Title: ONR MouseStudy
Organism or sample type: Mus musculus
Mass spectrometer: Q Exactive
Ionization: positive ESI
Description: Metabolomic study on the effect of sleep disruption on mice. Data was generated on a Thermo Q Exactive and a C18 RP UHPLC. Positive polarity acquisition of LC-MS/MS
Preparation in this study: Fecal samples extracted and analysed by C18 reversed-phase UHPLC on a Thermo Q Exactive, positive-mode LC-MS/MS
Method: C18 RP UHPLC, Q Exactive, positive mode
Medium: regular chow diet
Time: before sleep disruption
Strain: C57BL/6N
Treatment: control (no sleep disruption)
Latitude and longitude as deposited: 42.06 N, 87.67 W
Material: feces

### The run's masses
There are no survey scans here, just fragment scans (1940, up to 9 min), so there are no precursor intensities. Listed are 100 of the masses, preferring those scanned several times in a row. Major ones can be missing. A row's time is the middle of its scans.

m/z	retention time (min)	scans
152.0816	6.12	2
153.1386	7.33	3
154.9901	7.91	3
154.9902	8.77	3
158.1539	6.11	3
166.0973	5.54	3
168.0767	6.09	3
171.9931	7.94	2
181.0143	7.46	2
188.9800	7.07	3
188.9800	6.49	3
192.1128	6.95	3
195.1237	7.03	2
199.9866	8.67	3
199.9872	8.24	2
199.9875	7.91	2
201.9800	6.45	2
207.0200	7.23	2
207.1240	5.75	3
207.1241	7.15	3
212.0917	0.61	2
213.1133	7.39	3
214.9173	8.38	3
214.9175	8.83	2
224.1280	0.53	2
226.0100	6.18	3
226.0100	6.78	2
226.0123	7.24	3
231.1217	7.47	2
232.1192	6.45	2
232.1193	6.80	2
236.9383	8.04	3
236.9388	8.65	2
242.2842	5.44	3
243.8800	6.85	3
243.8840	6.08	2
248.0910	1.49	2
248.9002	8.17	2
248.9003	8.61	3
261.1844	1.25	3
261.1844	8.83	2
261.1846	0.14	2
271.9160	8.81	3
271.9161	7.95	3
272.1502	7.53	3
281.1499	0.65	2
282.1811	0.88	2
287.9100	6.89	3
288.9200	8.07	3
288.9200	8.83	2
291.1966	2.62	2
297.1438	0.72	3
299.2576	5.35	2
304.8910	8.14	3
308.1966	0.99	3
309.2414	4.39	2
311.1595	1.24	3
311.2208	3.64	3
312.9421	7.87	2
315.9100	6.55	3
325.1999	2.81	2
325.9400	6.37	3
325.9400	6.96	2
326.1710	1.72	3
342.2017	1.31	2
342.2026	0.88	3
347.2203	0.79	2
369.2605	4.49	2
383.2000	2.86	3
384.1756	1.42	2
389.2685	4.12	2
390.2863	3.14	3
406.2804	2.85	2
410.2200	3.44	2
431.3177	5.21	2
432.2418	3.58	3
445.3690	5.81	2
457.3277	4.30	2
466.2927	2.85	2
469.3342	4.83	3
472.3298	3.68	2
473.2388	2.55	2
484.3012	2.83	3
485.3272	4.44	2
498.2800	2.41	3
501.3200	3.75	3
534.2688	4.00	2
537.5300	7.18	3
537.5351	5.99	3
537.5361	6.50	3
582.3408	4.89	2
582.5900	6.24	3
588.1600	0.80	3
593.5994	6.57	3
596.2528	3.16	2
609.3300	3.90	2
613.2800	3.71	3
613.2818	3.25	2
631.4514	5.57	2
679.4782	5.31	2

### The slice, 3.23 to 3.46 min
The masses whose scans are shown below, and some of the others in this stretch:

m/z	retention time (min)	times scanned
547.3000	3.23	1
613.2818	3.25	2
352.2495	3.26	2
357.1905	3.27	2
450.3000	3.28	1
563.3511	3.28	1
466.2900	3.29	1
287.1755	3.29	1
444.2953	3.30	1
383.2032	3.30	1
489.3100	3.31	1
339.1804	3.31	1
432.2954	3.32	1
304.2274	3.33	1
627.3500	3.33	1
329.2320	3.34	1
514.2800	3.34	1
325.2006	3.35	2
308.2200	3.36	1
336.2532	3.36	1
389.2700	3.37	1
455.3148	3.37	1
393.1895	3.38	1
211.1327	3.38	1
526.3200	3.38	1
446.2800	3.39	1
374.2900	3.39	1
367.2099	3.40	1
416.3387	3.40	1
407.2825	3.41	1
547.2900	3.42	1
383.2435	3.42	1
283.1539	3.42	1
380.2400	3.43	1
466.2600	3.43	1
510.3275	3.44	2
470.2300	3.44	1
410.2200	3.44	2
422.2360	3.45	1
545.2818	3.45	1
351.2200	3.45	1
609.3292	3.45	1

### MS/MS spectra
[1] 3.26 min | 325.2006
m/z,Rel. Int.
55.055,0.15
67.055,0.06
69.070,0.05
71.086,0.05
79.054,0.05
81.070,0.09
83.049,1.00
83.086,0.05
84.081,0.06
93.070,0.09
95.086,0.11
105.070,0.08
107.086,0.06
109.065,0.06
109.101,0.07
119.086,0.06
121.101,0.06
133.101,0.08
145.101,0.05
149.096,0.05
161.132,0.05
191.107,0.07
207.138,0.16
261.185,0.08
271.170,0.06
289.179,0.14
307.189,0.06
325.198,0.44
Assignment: The ion is C18H29O5+. Confidence 1.00.
Peaks:
- 55.055 = C4H7+
- 67.055 = C5H7+
- 69.070 = C5H9+
- 71.086 = C5H11+
- 79.054 = C6H7+
- 81.070 = C6H9+
- 83.049 = C5H7O+
- 83.086 = C6H11+
- 93.070 = C7H9+
- 95.086 = C7H11+
- 105.070 = C8H9+
- 107.086 = C8H11+
- 109.065 = C7H9O+
- 109.101 = C8H13+
- 119.086 = C9H11+
- 145.101 = C11H13+ (C7H16O5 lost)
- 149.096 = C10H13O+ (C8H16O4 lost)
- 161.132 = C12H17+ (C6H12O5 lost)
- 191.107 = C12H15O2+ (C6H14O3 lost)
- 207.138 = C13H19O2+ (C5H10O3 lost)
- 261.185 = C17H25O2+ (CH2O2 + H2O lost)
- 271.170 = C18H23O2+ (3 H2O lost)
- 289.179 = C18H25O3+ (2 H2O lost)
- 307.189 = C18H27O4+ (H2O lost)
- 325.198 = C18H29O5+ precursor

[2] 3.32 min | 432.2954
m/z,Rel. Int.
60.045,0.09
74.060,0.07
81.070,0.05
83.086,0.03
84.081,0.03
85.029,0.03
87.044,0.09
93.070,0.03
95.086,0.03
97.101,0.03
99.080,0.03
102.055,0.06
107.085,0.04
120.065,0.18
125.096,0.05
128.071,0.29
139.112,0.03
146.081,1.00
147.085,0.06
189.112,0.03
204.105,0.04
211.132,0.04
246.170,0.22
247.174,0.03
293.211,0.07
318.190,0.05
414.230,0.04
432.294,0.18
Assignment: Formula candidates: C22H42NO7+ 0.85. If right, neutral C22H41NO7, [M+H]+. Under C22H42NO7+: assigned product ions: 318.190 C15H28NO6+, 246.170 C12H24NO4+, 211.132 C12H19O3+, 146.081 C6H12NO3+, 128.071 C6H10NO2+, 125.096 C8H13O+, 120.065 C4H10NO3+, 102.055 C4H8NO2+, 87.044 C4H7O2+, 81.070 C6H9+, 74.060 C3H8NO+, 60.045 C2H6NO+.

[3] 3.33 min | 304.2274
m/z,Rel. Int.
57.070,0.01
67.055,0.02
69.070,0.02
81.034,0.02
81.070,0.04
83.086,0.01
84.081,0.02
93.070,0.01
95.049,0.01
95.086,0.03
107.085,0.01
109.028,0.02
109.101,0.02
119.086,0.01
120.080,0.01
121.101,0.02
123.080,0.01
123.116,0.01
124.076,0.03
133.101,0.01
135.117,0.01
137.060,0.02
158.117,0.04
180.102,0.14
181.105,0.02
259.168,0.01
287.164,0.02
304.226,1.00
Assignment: Ion formula probably C19H30NO2+. Confidence 0.79.
Peaks:
- 57.070 = C4H9+
- 67.055 = C5H7+
- 69.070 = C5H9+
- 81.034 = C5H5O+
- 81.070 = C6H9+
- 83.086 = C6H11+
- 84.081 = C5H10N+
- 93.070 = C7H9+
- 95.049 = C6H7O+
- 95.086 = C7H11+
- 107.085 = C8H11+ (C11H19NO2 lost)
- 109.028 = C6H5O2+ (C13H25N lost)
- 109.101 = C8H13+ (C11H17NO2 lost)
- 119.086 = C9H11+ (C10H19NO2 lost)
- 120.080 = C8H10N+ (C11H20O2 lost)
- 123.080 = C8H11O+ (C11H19NO lost)
- 123.116 = C9H15+ (C10H15NO2 lost)
- 124.076 = C7H10NO+ (C12H20O lost)
- 135.117 = C10H15+ (C9H15NO2 lost)
- 137.060 = C8H9O2+ (C11H21N lost)
- 158.117 = C8H16NO2+ (C11H14 lost)
- 180.102 = C10H14NO2+ (C9H16 lost)
- 259.168 = C17H23O2+ (C2H7N lost)
- 304.226 = C19H30NO2+ precursor

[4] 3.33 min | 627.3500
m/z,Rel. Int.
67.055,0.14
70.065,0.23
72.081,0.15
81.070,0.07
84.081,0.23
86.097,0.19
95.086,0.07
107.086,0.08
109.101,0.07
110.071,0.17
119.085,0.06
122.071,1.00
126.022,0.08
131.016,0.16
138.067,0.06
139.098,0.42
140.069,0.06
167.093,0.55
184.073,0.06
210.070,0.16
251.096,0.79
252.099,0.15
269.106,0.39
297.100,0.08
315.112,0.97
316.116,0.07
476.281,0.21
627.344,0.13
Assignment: By mass alone: 119.085 C9H11+, 109.101 C8H13+, 107.086 C8H11+, 95.086 C7H11+, 86.097 C5H12N+, 84.081 C5H10N+, 81.070 C6H9+, 72.081 C4H10N+, 70.065 C4H8N+, 67.055 C5H7+. Often a marker: 84.081 (lysine or pipecolate immonium), 70.065 (proline immonium); isomers are possible.

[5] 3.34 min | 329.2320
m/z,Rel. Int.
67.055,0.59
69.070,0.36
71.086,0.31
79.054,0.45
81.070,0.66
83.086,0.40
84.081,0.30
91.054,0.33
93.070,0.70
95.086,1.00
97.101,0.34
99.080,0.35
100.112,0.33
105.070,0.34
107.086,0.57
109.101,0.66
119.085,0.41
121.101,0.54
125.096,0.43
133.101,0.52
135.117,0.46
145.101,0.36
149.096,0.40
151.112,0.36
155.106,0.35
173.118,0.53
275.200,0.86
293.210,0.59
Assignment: Losses from the precursor: 2 H2O to 293.210, 3 H2O to 275.200. By mass alone: 145.101 C11H13+, 135.117 C10H15+, 119.085 C9H11+, 109.101 C8H13+, 107.086 C8H11+, 105.070 C8H9+, 100.112 C6H14N+, 97.101 C7H13+, 95.086 C7H11+, 93.070 C7H9+, 91.054 C7H7+, 84.081 C5H10N+, 83.086 C6H11+, 81.070 C6H9+, 79.054 C6H7+, 71.086 C5H11+, 69.070 C5H9+, 67.055 C5H7+. Often a marker: 91.054 (benzyl or tropylium), 84.081 (lysine or pipecolate immonium); isomers are possible.

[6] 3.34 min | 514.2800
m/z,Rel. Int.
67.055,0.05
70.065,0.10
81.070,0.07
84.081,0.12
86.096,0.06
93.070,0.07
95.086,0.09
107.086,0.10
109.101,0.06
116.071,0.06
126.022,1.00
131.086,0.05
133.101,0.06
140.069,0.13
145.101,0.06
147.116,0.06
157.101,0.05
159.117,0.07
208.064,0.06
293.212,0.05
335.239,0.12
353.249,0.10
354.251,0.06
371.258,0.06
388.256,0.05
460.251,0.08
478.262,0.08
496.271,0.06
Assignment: Ion C26H44NO7S+, likely [M+H]+ of C26H43NO7S; structure open. Confidence 0.89. Likely class: Steroids and steroid derivatives.
Chance of each structure for C26H43NO7S [M+H]+:
- CC(CCC(=O)NCCS(=O)(=O)O)C1CCC2C3C(=O)C(O)C4CC(O)CCC4(C)C3CCC12C (in silico), p=0.06
- 7-oxo-taurodeoxycholate, CC(CCC(=O)NCCS(=O)(=O)O)C1CCC2C3C(=O)CC4CC(O)CCC4(C)C3CC(O)C12C, p=0.06
- other, p=0.88
Peaks:
- 67.055 = C5H7+
- 70.065 = C4H8N+
- 81.070 = C6H9+
- 84.081 = C5H10N+
- 86.096 = C5H12N+
- 93.070 = C7H9+
- 95.086 = C7H11+
- 107.086 = C8H11+
- 109.101 = C8H13+
- 116.071 = C5H10NO2+
- 126.022 = C2H8NO3S+
- 131.086 = C10H11+
- 145.101 = C11H13+
- 147.116 = C11H15+
- 157.101 = C12H13+
- 159.117 = C12H15+
- 208.064 = C7H14NO4S+
- 354.251 = C16H36NO7+ (C10H8S lost)
- 371.258 = C24H35O3+
- 460.251 = C26H38NO4S+ (3 H2O lost)
- 478.262 = C26H40NO5S+ (2 H2O lost)
- 496.271 = C26H42NO6S+ (H2O lost)

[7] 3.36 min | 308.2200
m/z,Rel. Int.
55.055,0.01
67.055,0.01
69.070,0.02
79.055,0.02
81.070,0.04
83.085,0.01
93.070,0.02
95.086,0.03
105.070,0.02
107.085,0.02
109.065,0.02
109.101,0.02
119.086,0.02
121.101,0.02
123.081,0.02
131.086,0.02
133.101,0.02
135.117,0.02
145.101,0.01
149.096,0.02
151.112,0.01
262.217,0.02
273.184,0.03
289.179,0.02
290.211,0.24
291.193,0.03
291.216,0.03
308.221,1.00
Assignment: The ion is C18H30NO3+. Confidence 0.99.
Peaks:
- 55.055 = C4H7+
- 67.055 = C5H7+
- 69.070 = C5H9+
- 79.055 = C6H7+
- 81.070 = C6H9+
- 83.085 = C6H11+
- 93.070 = C7H9+
- 95.086 = C7H11+
- 105.070 = C8H9+
- 107.085 = C8H11+
- 109.065 = C7H9O+ (C11H21NO2 lost)
- 109.101 = C8H13+ (C10H17NO3 lost)
- 119.086 = C9H11+ (C9H19NO3 lost)
- 123.081 = C8H11O+ (C10H19NO2 lost)
- 131.086 = C10H11+ (C8H19NO3 lost)
- 135.117 = C10H15+ (C8H15NO3 lost)
- 145.101 = C11H13+ (C7H17NO3 lost)
- 149.096 = C10H13O+ (C8H17NO2 lost)
- 151.112 = C10H15O+ (C8H15NO2 lost)
- 262.217 = C17H28NO+ (CH2O2 lost)
- 273.184 = C18H25O2+ (H2O + NH3 lost)
- 290.211 = C18H28NO2+ (H2O lost)
- 308.221 = C18H30NO3+ precursor

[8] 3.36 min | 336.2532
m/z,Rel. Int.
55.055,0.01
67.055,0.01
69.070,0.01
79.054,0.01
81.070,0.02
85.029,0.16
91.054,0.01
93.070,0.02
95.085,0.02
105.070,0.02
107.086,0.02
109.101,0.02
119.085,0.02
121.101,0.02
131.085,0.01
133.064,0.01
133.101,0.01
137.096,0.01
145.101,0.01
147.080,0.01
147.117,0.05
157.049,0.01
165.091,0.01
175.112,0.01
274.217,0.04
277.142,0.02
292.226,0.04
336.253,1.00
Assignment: Ion formula probably C20H34NO3+. Confidence 0.76.
Peaks:
- 55.055 = C4H7+
- 67.055 = C5H7+
- 69.070 = C5H9+
- 79.054 = C6H7+
- 81.070 = C6H9+
- 85.029 = C4H5O2+
- 91.054 = C7H7+
- 93.070 = C7H9+
- 95.085 = C7H11+
- 105.070 = C8H9+
- 107.086 = C8H11+
- 109.101 = C8H13+
- 119.085 = C9H11+
- 131.085 = C10H11+
- 133.064 = C9H9O+
- 137.096 = C9H13O+ (C11H21NO2 lost)
- 145.101 = C11H13+ (C9H21NO3 lost)
- 147.080 = C10H11O+ (C10H23NO2 lost)
- 147.117 = C11H15+ (C9H19NO3 lost)
- 165.091 = C10H13O2+ (C10H21NO lost)
- 175.112 = C12H15O+ (C8H19NO2 lost)
- 274.217 = C18H28NO+ (C2H6O2 lost)
- 292.226 = C18H30NO2+ (C2H4O lost)
- 336.253 = C20H34NO3+ precursor

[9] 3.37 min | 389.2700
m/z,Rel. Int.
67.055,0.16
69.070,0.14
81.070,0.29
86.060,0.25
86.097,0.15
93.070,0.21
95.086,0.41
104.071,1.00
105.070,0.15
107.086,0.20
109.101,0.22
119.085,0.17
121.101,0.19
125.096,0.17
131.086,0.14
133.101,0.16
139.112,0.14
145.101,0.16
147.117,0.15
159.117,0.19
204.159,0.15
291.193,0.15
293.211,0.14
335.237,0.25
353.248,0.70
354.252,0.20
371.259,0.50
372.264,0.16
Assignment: Losses from the precursor: H2O to 371.259, 2 H2O to 353.248, 3 H2O to 335.237. By mass alone: 159.117 C12H15+, 147.117 C11H15+, 145.101 C11H13+, 131.086 C10H11+, 119.085 C9H11+, 109.101 C8H13+, 107.086 C8H11+, 105.070 C8H9+, 104.071 C4H10NO2+, 95.086 C7H11+, 93.070 C7H9+, 86.097 C5H12N+, 86.060 C4H8NO+, 81.070 C6H9+, 69.070 C5H9+, 67.055 C5H7+. Often a marker: 86.097 (leucine or isoleucine immonium); isomers are possible.

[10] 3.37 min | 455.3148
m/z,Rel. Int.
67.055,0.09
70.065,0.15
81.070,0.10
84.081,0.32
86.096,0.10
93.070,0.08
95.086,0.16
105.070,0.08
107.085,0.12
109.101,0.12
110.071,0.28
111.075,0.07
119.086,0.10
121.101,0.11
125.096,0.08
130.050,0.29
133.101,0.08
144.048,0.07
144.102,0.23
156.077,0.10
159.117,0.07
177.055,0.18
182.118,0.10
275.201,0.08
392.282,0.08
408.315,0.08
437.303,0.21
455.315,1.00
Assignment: Losses from the precursor: H2O to 437.303. By mass alone: 159.117 C12H15+, 130.050 C5H8NO3+, 119.086 C9H11+, 109.101 C8H13+, 107.085 C8H11+, 105.070 C8H9+, 95.086 C7H11+, 93.070 C7H9+, 86.096 C5H12N+, 84.081 C5H10N+, 81.070 C6H9+, 70.065 C4H8N+, 67.055 C5H7+. Often a marker: 86.096 (leucine or isoleucine immonium), 84.081 (lysine or pipecolate immonium), 70.065 (proline immonium); isomers are possible.

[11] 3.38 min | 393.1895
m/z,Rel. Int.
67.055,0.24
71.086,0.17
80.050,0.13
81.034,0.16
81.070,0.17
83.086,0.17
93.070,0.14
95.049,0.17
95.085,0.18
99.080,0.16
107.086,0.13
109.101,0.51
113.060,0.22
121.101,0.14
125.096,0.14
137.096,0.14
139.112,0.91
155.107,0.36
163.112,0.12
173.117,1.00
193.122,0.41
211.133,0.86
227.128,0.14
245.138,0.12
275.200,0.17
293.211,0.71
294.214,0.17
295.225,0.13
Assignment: By mass alone: 109.101 C8H13+, 107.086 C8H11+, 95.085 C7H11+, 93.070 C7H9+, 83.086 C6H11+, 81.070 C6H9+, 80.050 C5H6N+, 71.086 C5H11+, 67.055 C5H7+. Formula candidates: C21H29O7+ 0.47.

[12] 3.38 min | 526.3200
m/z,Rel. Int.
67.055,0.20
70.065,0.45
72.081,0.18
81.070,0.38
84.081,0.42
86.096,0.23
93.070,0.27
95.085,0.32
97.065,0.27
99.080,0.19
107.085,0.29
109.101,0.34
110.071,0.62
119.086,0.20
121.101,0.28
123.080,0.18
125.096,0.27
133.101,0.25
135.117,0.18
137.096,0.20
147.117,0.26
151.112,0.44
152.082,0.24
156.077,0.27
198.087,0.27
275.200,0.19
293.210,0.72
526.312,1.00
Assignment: By mass alone: 147.117 C11H15+, 135.117 C10H15+, 119.086 C9H11+, 109.101 C8H13+, 107.085 C8H11+, 95.085 C7H11+, 93.070 C7H9+, 86.096 C5H12N+, 84.081 C5H10N+, 81.070 C6H9+, 72.081 C4H10N+, 70.065 C4H8N+, 67.055 C5H7+. Often a marker: 86.096 (leucine or isoleucine immonium), 84.081 (lysine or pipecolate immonium), 70.065 (proline immonium); isomers are possible.

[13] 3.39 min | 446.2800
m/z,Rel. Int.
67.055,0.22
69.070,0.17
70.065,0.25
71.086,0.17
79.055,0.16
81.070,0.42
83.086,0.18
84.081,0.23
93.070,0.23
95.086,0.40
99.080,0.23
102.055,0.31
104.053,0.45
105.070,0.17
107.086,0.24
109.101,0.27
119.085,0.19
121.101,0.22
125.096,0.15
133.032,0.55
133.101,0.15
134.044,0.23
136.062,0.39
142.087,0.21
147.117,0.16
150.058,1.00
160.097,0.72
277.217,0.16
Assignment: By mass alone: 147.117 C11H15+, 119.085 C9H11+, 109.101 C8H13+, 107.086 C8H11+, 105.070 C8H9+, 102.055 C4H8NO2+, 95.086 C7H11+, 93.070 C7H9+, 84.081 C5H10N+, 83.086 C6H11+, 81.070 C6H9+, 79.055 C6H7+, 71.086 C5H11+, 70.065 C4H8N+, 69.070 C5H9+, 67.055 C5H7+. Often a marker: 84.081 (lysine or pipecolate immonium), 70.065 (proline immonium); isomers are possible.

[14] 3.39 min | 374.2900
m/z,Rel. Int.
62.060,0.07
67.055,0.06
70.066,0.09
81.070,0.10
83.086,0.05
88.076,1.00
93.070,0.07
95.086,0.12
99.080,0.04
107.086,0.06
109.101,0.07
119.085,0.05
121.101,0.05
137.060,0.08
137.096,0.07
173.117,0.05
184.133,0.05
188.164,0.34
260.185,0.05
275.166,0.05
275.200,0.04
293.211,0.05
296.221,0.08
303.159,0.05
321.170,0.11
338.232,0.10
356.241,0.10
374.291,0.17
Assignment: Ion formula probably C20H40NO5+. This scan alone may not settle the call. Confidence 0.75.
Peaks:
- 62.060 = C2H8NO+
- 67.055 = C5H7+
- 70.066 = C4H8N+
- 81.070 = C6H9+
- 83.086 = C6H11+
- 88.076 = C4H10NO+
- 93.070 = C7H9+
- 95.086 = C7H11+
- 99.080 = C6H11O+
- 107.086 = C8H11+
- 109.101 = C8H13+
- 119.085 = C9H11+
- 137.060 = C8H9O2+
- 137.096 = C9H13O+
- 173.117 = C9H17O3+
- 184.133 = C10H18NO2+ (C10H22O3 lost)
- 188.164 = C10H22NO2+ (C10H18O3 lost)
- 260.185 = C13H26NO4+ (C7H14O lost)
- 275.200 = C18H27O2+
- 293.211 = C18H29O3+
- 296.221 = C17H30NO3+
- 374.291 = C20H40NO5+ precursor

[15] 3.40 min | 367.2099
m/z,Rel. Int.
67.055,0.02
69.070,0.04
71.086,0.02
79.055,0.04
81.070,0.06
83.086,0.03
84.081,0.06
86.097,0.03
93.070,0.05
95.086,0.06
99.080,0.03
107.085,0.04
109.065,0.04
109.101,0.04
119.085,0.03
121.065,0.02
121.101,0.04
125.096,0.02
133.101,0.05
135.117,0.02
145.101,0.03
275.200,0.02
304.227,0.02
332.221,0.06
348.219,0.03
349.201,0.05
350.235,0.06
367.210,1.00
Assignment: Losses from the precursor: H2O to 349.201. By mass alone: 145.101 C11H13+, 135.117 C10H15+, 119.085 C9H11+, 109.101 C8H13+, 107.085 C8H11+, 95.086 C7H11+, 93.070 C7H9+, 86.097 C5H12N+, 84.081 C5H10N+, 83.086 C6H11+, 81.070 C6H9+, 79.055 C6H7+, 71.086 C5H11+, 69.070 C5H9+, 67.055 C5H7+. Often a marker: 86.097 (leucine or isoleucine immonium), 84.081 (lysine or pipecolate immonium); isomers are possible.

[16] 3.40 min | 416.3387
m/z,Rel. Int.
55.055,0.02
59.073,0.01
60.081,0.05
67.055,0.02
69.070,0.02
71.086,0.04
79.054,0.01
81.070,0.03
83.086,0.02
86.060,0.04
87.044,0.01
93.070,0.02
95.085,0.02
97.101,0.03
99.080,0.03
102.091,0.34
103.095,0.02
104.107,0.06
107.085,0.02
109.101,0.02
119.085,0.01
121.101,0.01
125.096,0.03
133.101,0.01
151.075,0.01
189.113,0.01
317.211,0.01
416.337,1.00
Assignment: Ion formula probably C23H46NO5+. This scan alone may not settle the call. Confidence 0.79.
Peaks:
- 55.055 = C4H7+
- 60.081 = C3H10N+
- 67.055 = C5H7+
- 69.070 = C5H9+
- 71.086 = C5H11+
- 81.070 = C6H9+
- 83.086 = C6H11+
- 86.060 = C4H8NO+
- 93.070 = C7H9+
- 95.085 = C7H11+
- 97.101 = C7H13+
- 99.080 = C6H11O+
- 102.091 = C5H12NO+
- 104.107 = C5H14NO+
- 107.085 = C8H11+
- 109.101 = C8H13+
- 125.096 = C8H13O+
- 416.337 = C23H46NO5+ precursor

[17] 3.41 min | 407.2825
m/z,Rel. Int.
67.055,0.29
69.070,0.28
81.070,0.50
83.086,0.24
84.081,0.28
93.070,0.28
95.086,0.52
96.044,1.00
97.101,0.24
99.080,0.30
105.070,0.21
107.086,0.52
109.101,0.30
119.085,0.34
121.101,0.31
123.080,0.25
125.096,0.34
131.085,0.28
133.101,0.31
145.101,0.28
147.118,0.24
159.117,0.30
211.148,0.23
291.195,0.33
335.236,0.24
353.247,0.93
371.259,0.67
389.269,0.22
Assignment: By mass alone: 159.117 C12H15+, 147.118 C11H15+, 145.101 C11H13+, 131.085 C10H11+, 119.085 C9H11+, 109.101 C8H13+, 107.086 C8H11+, 105.070 C8H9+, 97.101 C7H13+, 95.086 C7H11+, 93.070 C7H9+, 84.081 C5H10N+, 83.086 C6H11+, 81.070 C6H9+, 69.070 C5H9+, 67.055 C5H7+. Often a marker: 84.081 (lysine or pipecolate immonium); isomers are possible. Formula candidates: C23H40N2O2P+ 0.08.

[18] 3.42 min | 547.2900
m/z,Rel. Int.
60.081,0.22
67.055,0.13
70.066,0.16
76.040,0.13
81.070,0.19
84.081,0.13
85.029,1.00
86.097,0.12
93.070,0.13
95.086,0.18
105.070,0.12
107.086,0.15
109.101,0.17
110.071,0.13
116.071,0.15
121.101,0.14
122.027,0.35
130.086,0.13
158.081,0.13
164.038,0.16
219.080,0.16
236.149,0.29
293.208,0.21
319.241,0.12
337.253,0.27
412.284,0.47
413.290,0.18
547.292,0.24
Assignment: By mass alone: 116.071 C5H10NO2+, 109.101 C8H13+, 107.086 C8H11+, 105.070 C8H9+, 95.086 C7H11+, 93.070 C7H9+, 86.097 C5H12N+, 85.029 C4H5O2+, 84.081 C5H10N+, 81.070 C6H9+, 76.040 C2H6NO2+, 70.066 C4H8N+, 67.055 C5H7+, 60.081 C3H10N+. Often a marker: 85.029 (the acylcarnitine marker), 70.066 (proline immonium); isomers are possible.

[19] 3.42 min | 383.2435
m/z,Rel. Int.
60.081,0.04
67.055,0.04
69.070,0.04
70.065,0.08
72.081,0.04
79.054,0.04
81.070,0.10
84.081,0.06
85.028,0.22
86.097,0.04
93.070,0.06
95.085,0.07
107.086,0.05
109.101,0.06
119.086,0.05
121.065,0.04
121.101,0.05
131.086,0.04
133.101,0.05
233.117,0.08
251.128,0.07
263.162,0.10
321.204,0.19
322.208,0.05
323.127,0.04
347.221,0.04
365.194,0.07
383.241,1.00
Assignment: Losses from the precursor: 2 H2O to 347.221. By mass alone: 131.086 C10H11+, 119.086 C9H11+, 109.101 C8H13+, 107.086 C8H11+, 95.085 C7H11+, 93.070 C7H9+, 86.097 C5H12N+, 85.028 C4H5O2+, 84.081 C5H10N+, 81.070 C6H9+, 79.054 C6H7+, 72.081 C4H10N+, 70.065 C4H8N+, 69.070 C5H9+, 67.055 C5H7+, 60.081 C3H10N+. Often a marker: 86.097 (leucine or isoleucine immonium), 85.028 (the acylcarnitine marker), 84.081 (lysine or pipecolate immonium); isomers are possible.

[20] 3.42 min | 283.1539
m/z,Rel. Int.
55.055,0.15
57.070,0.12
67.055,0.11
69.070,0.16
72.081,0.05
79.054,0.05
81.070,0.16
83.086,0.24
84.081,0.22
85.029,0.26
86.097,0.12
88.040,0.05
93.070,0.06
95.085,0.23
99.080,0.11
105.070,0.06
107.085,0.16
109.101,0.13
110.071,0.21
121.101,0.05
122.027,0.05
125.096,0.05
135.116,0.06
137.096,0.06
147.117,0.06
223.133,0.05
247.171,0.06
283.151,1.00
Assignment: Losses from the precursor: C2H4O2 to 223.133, C6H10O4 to 137.096. By mass alone: 147.117 C11H15+, 109.101 C8H13+, 107.085 C8H11+, 105.070 C8H9+, 95.085 C7H11+, 93.070 C7H9+, 88.040 C3H6NO2+, 86.097 C5H12N+, 85.029 C4H5O2+, 84.081 C5H10N+, 83.086 C6H11+, 81.070 C6H9+, 79.054 C6H7+, 72.081 C4H10N+, 69.070 C5H9+, 67.055 C5H7+, 57.070 C4H9+, 55.055 C4H7+. Often a marker: 86.097 (leucine or isoleucine immonium), 84.081 (lysine or pipecolate immonium); isomers are possible.

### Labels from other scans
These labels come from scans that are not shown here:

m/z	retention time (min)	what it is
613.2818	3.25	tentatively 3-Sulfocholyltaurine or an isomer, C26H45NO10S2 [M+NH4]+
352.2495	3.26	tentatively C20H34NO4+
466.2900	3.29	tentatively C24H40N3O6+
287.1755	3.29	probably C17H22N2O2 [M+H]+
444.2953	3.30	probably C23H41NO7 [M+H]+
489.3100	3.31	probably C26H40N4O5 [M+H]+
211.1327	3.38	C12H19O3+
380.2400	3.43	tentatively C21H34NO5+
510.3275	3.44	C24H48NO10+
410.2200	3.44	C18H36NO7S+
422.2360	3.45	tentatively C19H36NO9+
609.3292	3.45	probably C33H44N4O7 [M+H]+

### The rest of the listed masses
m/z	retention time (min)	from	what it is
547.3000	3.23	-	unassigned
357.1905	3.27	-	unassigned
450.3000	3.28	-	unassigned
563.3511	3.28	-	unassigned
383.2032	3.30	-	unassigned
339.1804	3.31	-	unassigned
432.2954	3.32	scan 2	unassigned
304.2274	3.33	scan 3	tentatively C19H30NO2+
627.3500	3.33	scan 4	unassigned
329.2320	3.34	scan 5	unassigned
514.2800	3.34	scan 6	probably C26H43NO7S [M+H]+
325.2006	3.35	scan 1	C18H29O5+
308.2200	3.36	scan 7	C18H30NO3+
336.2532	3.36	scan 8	tentatively C20H34NO3+
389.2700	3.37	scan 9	unassigned
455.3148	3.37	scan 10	unassigned
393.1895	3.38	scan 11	unassigned
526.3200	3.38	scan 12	unassigned
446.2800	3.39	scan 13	unassigned
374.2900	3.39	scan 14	tentatively C20H40NO5+
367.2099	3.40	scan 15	unassigned
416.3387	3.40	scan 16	tentatively C23H46NO5+
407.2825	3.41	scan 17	unassigned
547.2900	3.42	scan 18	unassigned
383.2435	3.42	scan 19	unassigned
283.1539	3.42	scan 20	unassigned
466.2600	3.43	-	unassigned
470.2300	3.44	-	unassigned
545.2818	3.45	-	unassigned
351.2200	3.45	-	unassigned